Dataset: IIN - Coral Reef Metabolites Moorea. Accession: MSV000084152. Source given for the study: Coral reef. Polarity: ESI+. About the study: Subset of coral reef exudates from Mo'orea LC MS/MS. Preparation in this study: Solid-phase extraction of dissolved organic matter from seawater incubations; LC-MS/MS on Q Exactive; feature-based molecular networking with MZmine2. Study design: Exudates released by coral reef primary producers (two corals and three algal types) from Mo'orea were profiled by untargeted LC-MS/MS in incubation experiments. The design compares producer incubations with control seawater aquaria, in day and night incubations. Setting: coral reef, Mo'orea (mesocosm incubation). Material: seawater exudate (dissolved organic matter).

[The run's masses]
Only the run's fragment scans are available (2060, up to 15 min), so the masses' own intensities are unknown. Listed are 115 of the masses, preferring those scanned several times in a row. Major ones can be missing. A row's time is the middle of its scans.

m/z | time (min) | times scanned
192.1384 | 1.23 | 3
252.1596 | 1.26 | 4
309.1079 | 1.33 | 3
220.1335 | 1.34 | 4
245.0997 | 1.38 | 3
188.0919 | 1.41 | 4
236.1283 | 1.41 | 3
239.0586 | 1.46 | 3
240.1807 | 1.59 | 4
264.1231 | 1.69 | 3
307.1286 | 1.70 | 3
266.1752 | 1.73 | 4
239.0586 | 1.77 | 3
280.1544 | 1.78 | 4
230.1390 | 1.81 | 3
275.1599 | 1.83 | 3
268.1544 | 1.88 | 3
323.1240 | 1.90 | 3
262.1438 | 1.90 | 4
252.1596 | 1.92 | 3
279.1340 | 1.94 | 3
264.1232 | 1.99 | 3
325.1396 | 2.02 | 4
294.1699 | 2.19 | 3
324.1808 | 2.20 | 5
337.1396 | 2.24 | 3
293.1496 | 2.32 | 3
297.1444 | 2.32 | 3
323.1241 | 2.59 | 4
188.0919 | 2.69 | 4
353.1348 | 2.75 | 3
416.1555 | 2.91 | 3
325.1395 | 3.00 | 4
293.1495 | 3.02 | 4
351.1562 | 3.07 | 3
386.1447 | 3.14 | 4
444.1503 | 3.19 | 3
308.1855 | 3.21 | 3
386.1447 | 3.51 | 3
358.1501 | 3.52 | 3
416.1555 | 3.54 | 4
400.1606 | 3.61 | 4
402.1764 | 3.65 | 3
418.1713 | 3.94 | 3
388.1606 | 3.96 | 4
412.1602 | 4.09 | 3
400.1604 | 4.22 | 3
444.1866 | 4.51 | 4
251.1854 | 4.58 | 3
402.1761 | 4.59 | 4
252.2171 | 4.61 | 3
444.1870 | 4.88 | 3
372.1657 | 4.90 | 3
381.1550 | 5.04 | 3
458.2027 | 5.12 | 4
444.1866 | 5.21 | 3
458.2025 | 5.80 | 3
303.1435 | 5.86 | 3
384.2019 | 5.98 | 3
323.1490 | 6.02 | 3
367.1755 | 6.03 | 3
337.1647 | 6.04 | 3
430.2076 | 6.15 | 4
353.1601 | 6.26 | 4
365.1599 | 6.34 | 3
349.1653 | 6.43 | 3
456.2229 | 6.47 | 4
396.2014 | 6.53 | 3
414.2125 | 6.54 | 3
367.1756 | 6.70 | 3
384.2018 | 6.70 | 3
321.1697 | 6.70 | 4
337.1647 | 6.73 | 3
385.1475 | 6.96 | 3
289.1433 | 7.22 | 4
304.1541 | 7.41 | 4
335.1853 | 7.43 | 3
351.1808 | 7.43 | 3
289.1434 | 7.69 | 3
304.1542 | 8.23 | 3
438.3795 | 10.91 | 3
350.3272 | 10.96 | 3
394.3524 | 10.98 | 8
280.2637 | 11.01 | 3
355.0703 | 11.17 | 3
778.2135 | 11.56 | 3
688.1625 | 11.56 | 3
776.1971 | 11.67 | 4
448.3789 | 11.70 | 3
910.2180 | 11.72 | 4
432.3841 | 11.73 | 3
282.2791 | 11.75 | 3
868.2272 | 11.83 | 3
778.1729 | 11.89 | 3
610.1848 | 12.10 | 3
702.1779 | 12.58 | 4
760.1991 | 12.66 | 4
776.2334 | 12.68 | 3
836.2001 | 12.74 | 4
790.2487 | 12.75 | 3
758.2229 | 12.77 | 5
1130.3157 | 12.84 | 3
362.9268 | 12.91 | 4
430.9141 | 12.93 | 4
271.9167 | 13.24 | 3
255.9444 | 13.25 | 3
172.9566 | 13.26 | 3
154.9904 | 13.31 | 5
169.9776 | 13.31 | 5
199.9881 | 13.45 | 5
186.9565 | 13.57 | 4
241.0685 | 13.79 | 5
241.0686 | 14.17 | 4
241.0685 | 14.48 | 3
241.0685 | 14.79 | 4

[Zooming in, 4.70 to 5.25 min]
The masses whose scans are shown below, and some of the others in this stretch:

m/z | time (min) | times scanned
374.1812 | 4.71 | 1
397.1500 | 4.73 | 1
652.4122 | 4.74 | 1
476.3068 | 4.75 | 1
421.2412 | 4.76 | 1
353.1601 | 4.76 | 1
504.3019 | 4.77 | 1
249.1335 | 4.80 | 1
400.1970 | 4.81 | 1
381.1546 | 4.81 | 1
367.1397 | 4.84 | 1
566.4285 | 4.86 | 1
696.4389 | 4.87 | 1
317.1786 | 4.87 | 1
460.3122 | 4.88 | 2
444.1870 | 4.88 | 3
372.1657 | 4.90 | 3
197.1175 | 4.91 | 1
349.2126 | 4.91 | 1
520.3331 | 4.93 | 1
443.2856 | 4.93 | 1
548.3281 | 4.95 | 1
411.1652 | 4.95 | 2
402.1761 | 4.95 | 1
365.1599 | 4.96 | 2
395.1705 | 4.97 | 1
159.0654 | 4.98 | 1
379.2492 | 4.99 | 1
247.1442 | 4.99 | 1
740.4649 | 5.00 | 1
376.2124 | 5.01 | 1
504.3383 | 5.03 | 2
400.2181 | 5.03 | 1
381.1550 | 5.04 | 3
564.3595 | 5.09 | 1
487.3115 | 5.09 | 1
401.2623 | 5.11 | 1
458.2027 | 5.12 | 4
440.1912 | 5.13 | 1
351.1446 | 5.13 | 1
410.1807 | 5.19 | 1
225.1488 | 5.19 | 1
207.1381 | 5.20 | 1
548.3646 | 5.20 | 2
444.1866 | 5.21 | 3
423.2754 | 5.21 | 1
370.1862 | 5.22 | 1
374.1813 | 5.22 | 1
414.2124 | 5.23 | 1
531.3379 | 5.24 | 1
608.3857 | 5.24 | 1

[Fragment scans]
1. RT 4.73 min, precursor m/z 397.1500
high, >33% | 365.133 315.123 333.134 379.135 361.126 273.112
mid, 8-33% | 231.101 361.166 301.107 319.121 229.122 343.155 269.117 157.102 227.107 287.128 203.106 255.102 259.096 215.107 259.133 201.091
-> Losses from the precursor: CH2O2 + H2O to 333.134. By mass alone: 157.102 C12H13+. No confident formula. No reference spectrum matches.

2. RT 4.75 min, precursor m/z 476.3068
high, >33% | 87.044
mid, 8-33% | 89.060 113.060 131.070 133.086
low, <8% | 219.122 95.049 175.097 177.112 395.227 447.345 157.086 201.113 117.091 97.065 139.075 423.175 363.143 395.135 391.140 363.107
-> [M+NH4]+ of C20H42O11, probably decaethylene glycol, OCCOCCOCCOCCOCCOCCOCCOCCOCCOCCO. Confidence 0.72. Likely class: Organooxygen compounds.
Fragment ions:
87.044 C4H7O2+
89.060 C4H9O2+ from *CCOCCO
95.049 C6H7O+
113.060 C6H9O2+
131.070 C6H11O3+
133.086 C6H13O3+ from *CCOCCOCCO
157.086 C8H13O3+
175.097 C8H15O4+
177.112 C8H17O4+ from *CCOCCOCCOCCO
219.122 C10H19O5+
395.227 C18H35O9+
Structure candidates for C20H42O11 [M+NH4]+, most likely first:
decaethylene glycol, OCCOCCOCCOCCOCCOCCOCCOCCOCCOCCO: 72%
COC(COCCOCCOCCOCCOCCOCCOCCOCCO)OC: 3%
other: 25%

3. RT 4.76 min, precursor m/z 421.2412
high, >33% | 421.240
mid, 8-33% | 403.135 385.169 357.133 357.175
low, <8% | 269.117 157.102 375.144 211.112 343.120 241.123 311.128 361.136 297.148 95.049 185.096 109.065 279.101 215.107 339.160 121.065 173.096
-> Ion formula probably C18H38NaO9+. This ion alone may not settle the call.

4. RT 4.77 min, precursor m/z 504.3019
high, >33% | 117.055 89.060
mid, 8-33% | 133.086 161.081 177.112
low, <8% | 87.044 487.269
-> [M+NH4]+ of C21H42O12, probably COC(=O)COCCOCCOCCOCCOCCOCCOCCOCCOCCO. Confidence 0.78. Likely class: Carboxylic acids and derivatives.
Fragment ions:
87.044 C4H7O2+
89.060 C4H9O2+ from *CCOCCO
117.055 C5H9O3+
133.086 C6H13O3+ from *CCOCCOCCO
161.081 C7H13O4+
177.112 C8H17O4+ from *CCOCCOCCOCCO
Structure candidates for C21H42O12 [M+NH4]+, most likely first:
COC(=O)COCCOCCOCCOCCOCCOCCOCCOCCOCCO: 78%
other: 22%

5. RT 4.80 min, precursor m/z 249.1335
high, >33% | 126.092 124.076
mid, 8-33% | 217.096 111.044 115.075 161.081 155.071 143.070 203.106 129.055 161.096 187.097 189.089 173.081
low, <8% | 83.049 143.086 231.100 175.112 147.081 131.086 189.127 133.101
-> C11H21O6+; most likely C11H20O6 as [M+H]+. No structure assigned. Much of the strong signal is not assigned to this ion.

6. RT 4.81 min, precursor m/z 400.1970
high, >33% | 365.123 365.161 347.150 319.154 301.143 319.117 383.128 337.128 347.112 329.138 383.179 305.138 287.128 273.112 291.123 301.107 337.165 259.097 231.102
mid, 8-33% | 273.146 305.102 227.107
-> C19H30NO8+; most likely C19H26O8 as [M+NH4]+. No structure assigned. Confidence 0.95.
Fragment ions:
273.112 C16H17O4+
287.128 C17H19O4+
291.123 C16H19O5+
301.107 C17H17O5+
301.143 C18H21O4+
305.102 C16H17O6+
305.138 C17H21O5+
319.117 C17H19O6+
319.154 C18H23O5+
329.138 C19H21O5+
337.128 C17H21O7+
337.165 C18H25O6+ (CH5NO2 lost)
347.150 C19H23O6+ (2 H2O + NH3 lost)
365.161 C19H25O7+ (H2O + NH3 lost)

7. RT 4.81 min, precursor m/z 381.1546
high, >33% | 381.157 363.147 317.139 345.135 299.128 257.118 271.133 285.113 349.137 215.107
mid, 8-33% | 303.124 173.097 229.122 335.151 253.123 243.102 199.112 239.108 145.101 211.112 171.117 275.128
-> C19H25O8+; most likely C19H24O8 as [M+H]+. No structure assigned. Confidence 0.91.
Fragment ions:
145.101 C11H13+
171.117 C13H15+
173.097 C12H13O+
199.112 C14H15O+ (C5H10O7 lost)
211.112 C15H15O+ (C4H10O7 lost)
215.107 C14H15O2+ (C5H10O6 lost)
229.122 C15H17O2+ (C4H8O6 lost)
243.102 C15H15O3+ (C4H10O5 lost)
253.123 C17H17O2+
257.118 C16H17O3+ (C3H8O5 lost)
271.133 C17H19O3+ (C2H6O5 lost)
275.128 C16H19O4+ (C3H6O4 lost)
285.113 C17H17O4+
299.128 C18H19O4+
303.124 C17H19O5+ (C2H6O3 lost)
317.139 C18H21O5+ (CH2O2 + H2O lost)
381.157 precursor

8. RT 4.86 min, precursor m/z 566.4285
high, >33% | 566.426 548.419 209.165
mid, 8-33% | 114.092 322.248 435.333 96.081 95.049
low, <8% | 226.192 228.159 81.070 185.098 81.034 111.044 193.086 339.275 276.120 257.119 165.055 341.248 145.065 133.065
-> Ion formula probably C30H56N5O5+. Confidence 0.54.
Fragment ions:
81.034 C5H5O+
81.070 C6H9+
95.049 C6H7O+
96.081 C6H10N+
111.044 C6H7O2+
114.092 C6H12NO+
133.065 C9H9O+
145.065 C10H9O+
165.055 C9H9O3+
193.086 C11H13O3+
209.165 C12H21N2O+
226.192 C12H24N3O+
228.159 C12H22NO3+
257.119 C19H15N+•
322.248 C18H32N3O2+
339.275 C18H35N4O2+
435.333 C24H43N4O3+ (C6H13NO2 lost)
548.419 C30H54N5O4+ (H2O lost)
566.426 precursor

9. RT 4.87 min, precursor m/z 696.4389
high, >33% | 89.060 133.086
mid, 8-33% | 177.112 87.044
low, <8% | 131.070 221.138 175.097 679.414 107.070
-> [M+NH4]+ of C30H62O16, probably HO-PEG15-OH, OCCOCCOCCOCCOCCOCCOCCOCCOCCOCCOCCOCCOCCOCCOCCO. Confidence 0.89. Likely class: Organooxygen compounds.
Fragment ions:
87.044 C4H7O2+
89.060 C4H9O2+ from *CCOCCO
131.070 C6H11O3+
133.086 C6H13O3+ from *CCOCCOCCO
177.112 C8H17O4+ from *CCOCCOCCOCCO
Structure candidates for C30H62O16 [M+NH4]+, most likely first:
HO-PEG15-OH, OCCOCCOCCOCCOCCOCCOCCOCCOCCOCCOCCOCCOCCOCCOCCO: 89%
other: 11%

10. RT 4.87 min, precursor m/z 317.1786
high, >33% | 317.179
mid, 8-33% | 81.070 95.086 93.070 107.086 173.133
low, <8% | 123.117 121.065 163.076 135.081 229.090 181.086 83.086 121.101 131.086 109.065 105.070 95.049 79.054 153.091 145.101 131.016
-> Formula candidates: C16H29O4S+, score 0.51. The first would be C16H28O4S as [M+H]+. Under C16H29O4S+: assigned product ions: 229.090 C11H17O3S+, 181.086 C10H13O3+, 173.133 C13H17+, 163.076 C10H11O2+, 153.091 C9H13O2+, 145.101 C11H13+, 135.081 C9H11O+, 131.086 C10H11+, 131.016 C5H7O2S+, 123.117 C9H15+, 121.101 C9H13+, 121.065 C8H9O+, 109.065 C7H9O+, 107.086 C8H11+, 105.070 C8H9+, 95.086 C7H11+, 95.049 C6H7O+, 93.070 C7H9+, 83.086 C6H11+, 81.070 C6H9+, 79.054 C6H7+. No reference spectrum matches.

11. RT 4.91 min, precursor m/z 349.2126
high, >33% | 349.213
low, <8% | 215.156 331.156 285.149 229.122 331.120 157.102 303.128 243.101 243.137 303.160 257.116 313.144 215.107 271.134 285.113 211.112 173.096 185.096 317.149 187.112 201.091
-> Probably not a sample metabolite as such: calcium adduct ion, CaC13H33N4O4+. Confidence 0.56.

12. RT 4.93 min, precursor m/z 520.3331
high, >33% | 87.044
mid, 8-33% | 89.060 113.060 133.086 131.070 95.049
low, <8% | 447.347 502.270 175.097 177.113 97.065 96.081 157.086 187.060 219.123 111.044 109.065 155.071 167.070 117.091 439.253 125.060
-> Tentatively undecaethylene glycol, OCCOCCOCCOCCOCCOCCOCCOCCOCCOCCOCCO (C22H46O12, [M+NH4]+). Confidence 0.69. Likely class: Organooxygen compounds.
Fragment ions:
87.044 C4H7O2+
89.060 C4H9O2+
95.049 C6H7O+
97.065 C6H9O+
113.060 C6H9O2+
131.070 C6H11O3+
133.086 C6H13O3+
157.086 C8H13O3+
175.097 C8H15O4+
177.113 C8H17O4+
187.060 C8H11O5+
Structure candidates for C22H46O12 [M+NH4]+, most likely first:
undecaethylene glycol, OCCOCCOCCOCCOCCOCCOCCOCCOCCOCCOCCO: 69%
other: 31%

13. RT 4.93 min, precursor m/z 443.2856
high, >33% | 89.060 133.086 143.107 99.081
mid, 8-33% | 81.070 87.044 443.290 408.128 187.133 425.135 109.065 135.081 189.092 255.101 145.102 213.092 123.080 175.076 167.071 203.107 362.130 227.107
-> Ion formula probably C20H43O10+. Confidence 0.69. Likely class: Organooxygen compounds.
Fragment ions:
81.070 C6H9+
87.044 C4H7O2+
89.060 C4H9O2+
99.081 C6H11O+
109.065 C7H9O+
123.080 C8H11O+
133.086 C6H13O3+
135.081 C9H11O+
143.107 C8H15O2+
145.102 C11H13+
167.071 C9H11O3+
175.076 C11H11O2+
187.133 C10H19O3+
189.092 C12H13O2+
203.107 C13H15O2+
213.092 C14H13O2+
227.107 C15H15O2+
443.290 precursor
Structure candidates for C20H42O10 [M+H]+, most likely first:
OCCOCCOCCOCCOCCCCOCCOCCOCCOCCO: 10%
CCC(COCCOCCO)(COCCOCCO)COCCOCCOCCO: 5%
other: 85%

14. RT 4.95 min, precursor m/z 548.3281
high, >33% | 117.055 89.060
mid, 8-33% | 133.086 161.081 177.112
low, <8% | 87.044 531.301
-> [M+NH4]+ of C23H46O13, probably COC(=O)COCCOCCOCCOCCOCCOCCOCCOCCOCCOCCO. Confidence 0.73. Likely class: Carboxylic acids and derivatives.
Fragment ions:
87.044 C4H7O2+
89.060 C4H9O2+ from *CCOCCO
117.055 C5H9O3+
133.086 C6H13O3+ from *CCOCCOCCO
161.081 C7H13O4+
177.112 C8H17O4+ from *CCOCCOCCOCCO
Structure candidates for C23H46O13 [M+NH4]+, most likely first:
COC(=O)COCCOCCOCCOCCOCCOCCOCCOCCOCCOCCO: 73%
O=C(O)CCOCCOCCOCCOCCOCCOCCOCCOCCOCCOCCO: 4%
other: 23%

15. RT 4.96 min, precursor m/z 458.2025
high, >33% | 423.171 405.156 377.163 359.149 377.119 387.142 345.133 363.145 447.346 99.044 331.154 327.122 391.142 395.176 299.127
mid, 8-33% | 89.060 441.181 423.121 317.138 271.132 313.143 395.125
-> C21H32NO10+; most likely C21H28O10 as [M+NH4]+. No structure assigned. Confidence 0.95.
Fragment ions:
89.060 C4H9O2+
99.044 C5H7O2+
299.127 C18H19O4+
313.143 C19H21O4+
317.138 C18H21O5+
327.122 C19H19O5+
331.154 C19H23O5+
345.133 C19H21O6+
359.149 C20H23O6+
363.145 C19H23O7+
405.156 C21H25O8+ (2 H2O + NH3 lost)

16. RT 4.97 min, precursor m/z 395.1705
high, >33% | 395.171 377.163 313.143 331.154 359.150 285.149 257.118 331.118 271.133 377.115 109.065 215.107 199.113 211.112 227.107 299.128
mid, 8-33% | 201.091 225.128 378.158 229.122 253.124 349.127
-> C20H27O8+; most likely C20H26O8 as [M+H]+. No structure assigned. Confidence 0.95.
Fragment ions:
109.065 C7H9O+
199.113 C14H15O+ (C6H12O7 lost)
201.091 C13H13O2+ (C7H14O6 lost)
211.112 C15H15O+ (C5H12O7 lost)
215.107 C14H15O2+ (C6H12O6 lost)
225.128 C16H17O+ (C4H10O7 lost)
227.107 C15H15O2+ (C5H12O6 lost)
229.122 C15H17O2+ (C5H10O6 lost)
257.118 C16H17O3+ (C4H10O5 lost)
271.133 C17H19O3+ (C3H8O5 lost)
285.149 C18H21O3+ (C2H6O5 lost)
299.128 C18H19O4+
313.143 C19H21O4+
331.118 C18H19O6+
331.154 C19H23O5+ (CH2O2 + H2O lost)
395.171 precursor

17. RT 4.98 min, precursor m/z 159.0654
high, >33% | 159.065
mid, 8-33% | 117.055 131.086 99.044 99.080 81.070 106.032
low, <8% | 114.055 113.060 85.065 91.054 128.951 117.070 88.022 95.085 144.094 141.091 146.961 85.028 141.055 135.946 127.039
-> C7H11O4+; most likely C7H10O4 as [M+H]+. No structure assigned. Confidence 0.88.
Fragment ions:
81.070 C6H9+ (CH2O4 lost)
85.028 C4H5O2+ (C3H6O2 lost)
85.065 C5H9O+ (C2H2O3 lost)
99.044 C5H7O2+ (C2H4O2 lost)
113.060 C6H9O2+ (CH2O2 lost)
117.055 C5H9O3+ (C2H2O lost)
127.039 C6H7O3+ (CH4O lost)
141.055 C7H9O3+ (H2O lost)
159.065 precursor

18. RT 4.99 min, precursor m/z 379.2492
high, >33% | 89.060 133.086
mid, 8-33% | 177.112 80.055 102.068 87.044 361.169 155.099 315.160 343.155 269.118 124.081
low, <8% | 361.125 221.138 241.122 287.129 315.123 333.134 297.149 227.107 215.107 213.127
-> Ion formula probably C22H35O5+. Confidence 0.76.
Fragment ions:
87.044 C4H7O2+

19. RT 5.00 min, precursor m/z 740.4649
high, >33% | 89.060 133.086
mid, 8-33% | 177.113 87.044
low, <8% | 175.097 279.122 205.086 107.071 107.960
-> [M+NH4]+ of C32H66O17, probably HO-PEG16-OH, OCCOCCOCCOCCOCCOCCOCCOCCOCCOCCOCCOCCOCCOCCOCCOCCO. Confidence 0.83. Likely class: Organooxygen compounds.
Fragment ions:
87.044 C4H7O2+
89.060 C4H9O2+ from *CCOCCO
133.086 C6H13O3+ from *CCOCCOCCO
177.113 C8H17O4+ from *CCOCCOCCOCCO
Structure candidates for C32H66O17 [M+NH4]+, most likely first:
HO-PEG16-OH, OCCOCCOCCOCCOCCOCCOCCOCCOCCOCCOCCOCCOCCOCCOCCOCCO: 83%
other: 17%

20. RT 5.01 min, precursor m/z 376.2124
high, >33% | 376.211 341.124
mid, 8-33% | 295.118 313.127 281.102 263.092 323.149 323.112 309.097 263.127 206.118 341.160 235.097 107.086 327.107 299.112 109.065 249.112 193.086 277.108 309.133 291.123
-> C21H30NO5+; most likely C21H29NO5 as [M+H]+. No structure assigned. This scan alone may not settle the call. Confidence 0.71.
Fragment ions:
107.086 C8H11+
109.065 C7H9O+
193.086 C11H13O3+ (C10H17NO2 lost)
206.118 C12H16NO2+ (C9H14O3 lost)
235.097 C13H15O4+ (C8H15NO lost)
249.112 C14H17O4+ (C7H13NO lost)
263.092 C14H15O5+ (C7H15N lost)
277.108 C15H17O5+ (C6H13N lost)
291.123 C16H19O5+ (C5H11N lost)
376.211 precursor

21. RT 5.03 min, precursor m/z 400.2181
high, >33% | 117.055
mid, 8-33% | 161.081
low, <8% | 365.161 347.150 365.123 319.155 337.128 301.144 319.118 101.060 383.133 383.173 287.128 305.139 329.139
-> Tentatively COC(=O)COCCOCCOCCOCCOCCOCC(=O)OC or a related isomer (C16H30O10, [M+NH4]+). Confidence 0.51. Likely class: Carboxylic acids and derivatives.
Fragment ions:
117.055 C5H9O3+
161.081 C7H13O4+
Structure candidates for C16H30O10 [M+NH4]+, most likely first:
COC(=O)COCCOCCOCCOCCOCCOCC(=O)OC: 7%
O=C(O)CCOCCOCCOCCOCCOCCOCCC(=O)O: 7%
other: 86%

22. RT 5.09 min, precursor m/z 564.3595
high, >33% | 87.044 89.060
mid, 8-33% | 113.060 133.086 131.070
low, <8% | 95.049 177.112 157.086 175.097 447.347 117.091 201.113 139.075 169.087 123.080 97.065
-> [M+NH4]+ of C24H50O13, probably dodecaethylene glycol, OCCOCCOCCOCCOCCOCCOCCOCCOCCOCCOCCOCCO. Confidence 0.86. Likely class: Organooxygen compounds.
Fragment ions:
87.044 C4H7O2+
89.060 C4H9O2+ from *CCOCCO
95.049 C6H7O+
113.060 C6H9O2+
131.070 C6H11O3+
133.086 C6H13O3+ from *CCOCCOCCO
157.086 C8H13O3+
175.097 C8H15O4+
177.112 C8H17O4+ from *CCOCCOCCOCCO
Structure candidates for C24H50O13 [M+NH4]+, most likely first:
dodecaethylene glycol, OCCOCCOCCOCCOCCOCCOCCOCCOCCOCCOCCOCCO: 86%
other: 14%

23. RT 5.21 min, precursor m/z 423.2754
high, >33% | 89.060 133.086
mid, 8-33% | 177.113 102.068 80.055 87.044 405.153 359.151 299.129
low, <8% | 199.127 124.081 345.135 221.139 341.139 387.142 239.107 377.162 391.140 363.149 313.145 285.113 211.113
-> By mass alone: 133.086 C6H13O3+, 89.060 C4H9O2+, 87.044 C4H7O2+. Formula candidates: C24H39O6+, score 0.23. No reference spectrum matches.

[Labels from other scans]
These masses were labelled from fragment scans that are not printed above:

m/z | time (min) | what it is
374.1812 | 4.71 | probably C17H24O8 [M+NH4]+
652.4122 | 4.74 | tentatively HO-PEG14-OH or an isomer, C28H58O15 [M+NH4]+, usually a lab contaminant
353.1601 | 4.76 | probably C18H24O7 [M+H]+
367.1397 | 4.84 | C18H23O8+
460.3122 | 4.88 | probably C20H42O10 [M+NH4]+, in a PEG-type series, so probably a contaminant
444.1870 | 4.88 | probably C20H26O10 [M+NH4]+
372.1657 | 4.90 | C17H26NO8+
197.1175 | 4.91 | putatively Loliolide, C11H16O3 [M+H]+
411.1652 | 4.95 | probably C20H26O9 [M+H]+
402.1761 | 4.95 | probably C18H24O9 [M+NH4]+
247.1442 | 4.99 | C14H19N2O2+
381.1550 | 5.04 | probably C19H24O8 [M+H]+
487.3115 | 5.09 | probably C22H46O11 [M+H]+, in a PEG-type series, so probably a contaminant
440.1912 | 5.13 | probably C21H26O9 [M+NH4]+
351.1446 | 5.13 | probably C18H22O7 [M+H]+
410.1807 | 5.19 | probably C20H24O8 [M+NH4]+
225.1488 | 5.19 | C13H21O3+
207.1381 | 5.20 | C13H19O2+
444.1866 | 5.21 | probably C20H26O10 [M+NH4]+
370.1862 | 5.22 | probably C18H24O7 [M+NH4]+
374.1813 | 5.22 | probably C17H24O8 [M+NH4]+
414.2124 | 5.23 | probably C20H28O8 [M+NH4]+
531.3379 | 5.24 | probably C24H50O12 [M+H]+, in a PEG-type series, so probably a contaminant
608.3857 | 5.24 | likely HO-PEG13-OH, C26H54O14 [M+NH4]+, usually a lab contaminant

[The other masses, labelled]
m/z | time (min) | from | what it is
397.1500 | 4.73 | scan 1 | unknown
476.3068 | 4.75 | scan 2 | likely decaethylene glycol, C20H42O11 [M+NH4]+, usually a lab contaminant
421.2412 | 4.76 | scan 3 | tentatively C18H38NaO9+
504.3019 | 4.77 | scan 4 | likely COC(=O)COCCOCCOCCOCCOCCOCCOCCOCCOCCO, C21H42O12 [M+NH4]+, usually a lab contaminant
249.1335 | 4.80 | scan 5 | probably C11H20O6 [M+H]+ (the spectrum may be mixed)
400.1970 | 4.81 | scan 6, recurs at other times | probably C19H26O8 [M+NH4]+ (perhaps background, or a peak's tail)
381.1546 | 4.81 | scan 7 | probably C19H24O8 [M+H]+
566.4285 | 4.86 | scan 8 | tentatively C30H56N5O5+
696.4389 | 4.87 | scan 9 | likely HO-PEG15-OH, C30H62O16 [M+NH4]+, usually a lab contaminant
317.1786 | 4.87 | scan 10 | unknown
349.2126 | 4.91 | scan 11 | probably a calcium adduct ion
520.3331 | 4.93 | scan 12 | tentatively undecaethylene glycol, C22H46O12 [M+NH4]+, usually a lab contaminant
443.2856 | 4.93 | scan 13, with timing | probably [M+H]+ of the molecule that gives 460.3122 (C20H42O10), in a PEG-type series, so probably a contaminant
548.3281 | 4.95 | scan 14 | likely COC(=O)COCCOCCOCCOCCOCCOCCOCCOCCOCCOCCO, C23H46O13 [M+NH4]+, usually a lab contaminant
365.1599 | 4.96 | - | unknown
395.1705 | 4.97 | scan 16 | probably C20H26O8 [M+H]+
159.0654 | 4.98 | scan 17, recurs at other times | probably C7H10O4 [M+H]+ (perhaps background, or a peak's tail)
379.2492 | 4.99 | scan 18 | tentatively C22H35O5+
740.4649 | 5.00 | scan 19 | likely HO-PEG16-OH, C32H66O17 [M+NH4]+, usually a lab contaminant
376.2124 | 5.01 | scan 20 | probably C21H29NO5 [M+H]+
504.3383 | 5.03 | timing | probably [M+NH4]+ of the molecule that gives 487.3115 (C22H46O11), in a PEG-type series, so probably a contaminant
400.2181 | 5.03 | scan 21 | tentatively COC(=O)COCCOCCOCCOCCOCCOCC(=O)OC or an isomer, C16H30O10 [M+NH4]+, usually a lab contaminant
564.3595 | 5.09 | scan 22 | likely dodecaethylene glycol, C24H50O13 [M+NH4]+, usually a lab contaminant
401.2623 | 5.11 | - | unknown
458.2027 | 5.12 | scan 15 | probably C21H28O10 [M+NH4]+
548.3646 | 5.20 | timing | probably [M+NH4]+ of the molecule that gives 531.3379 (C24H50O12), in a PEG-type series, so probably a contaminant
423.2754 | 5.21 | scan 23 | unknown

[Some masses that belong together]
- At 4.88 min, 2 masses probably come from one molecule, C20H42O10, in a PEG-type series, so probably a contaminant: 460.3122 [M+NH4]+ and 443.2856 [M+H]+.
- At 5.09 min, 2 masses probably come from one molecule, C22H46O11, in a PEG-type series, so probably a contaminant: 487.3115 [M+H]+ and 504.3383 [M+NH4]+.
- At 5.24 min, 2 masses probably come from one molecule, C24H50O12, in a PEG-type series, so probably a contaminant: 531.3379 [M+H]+ and 548.3646 [M+NH4]+.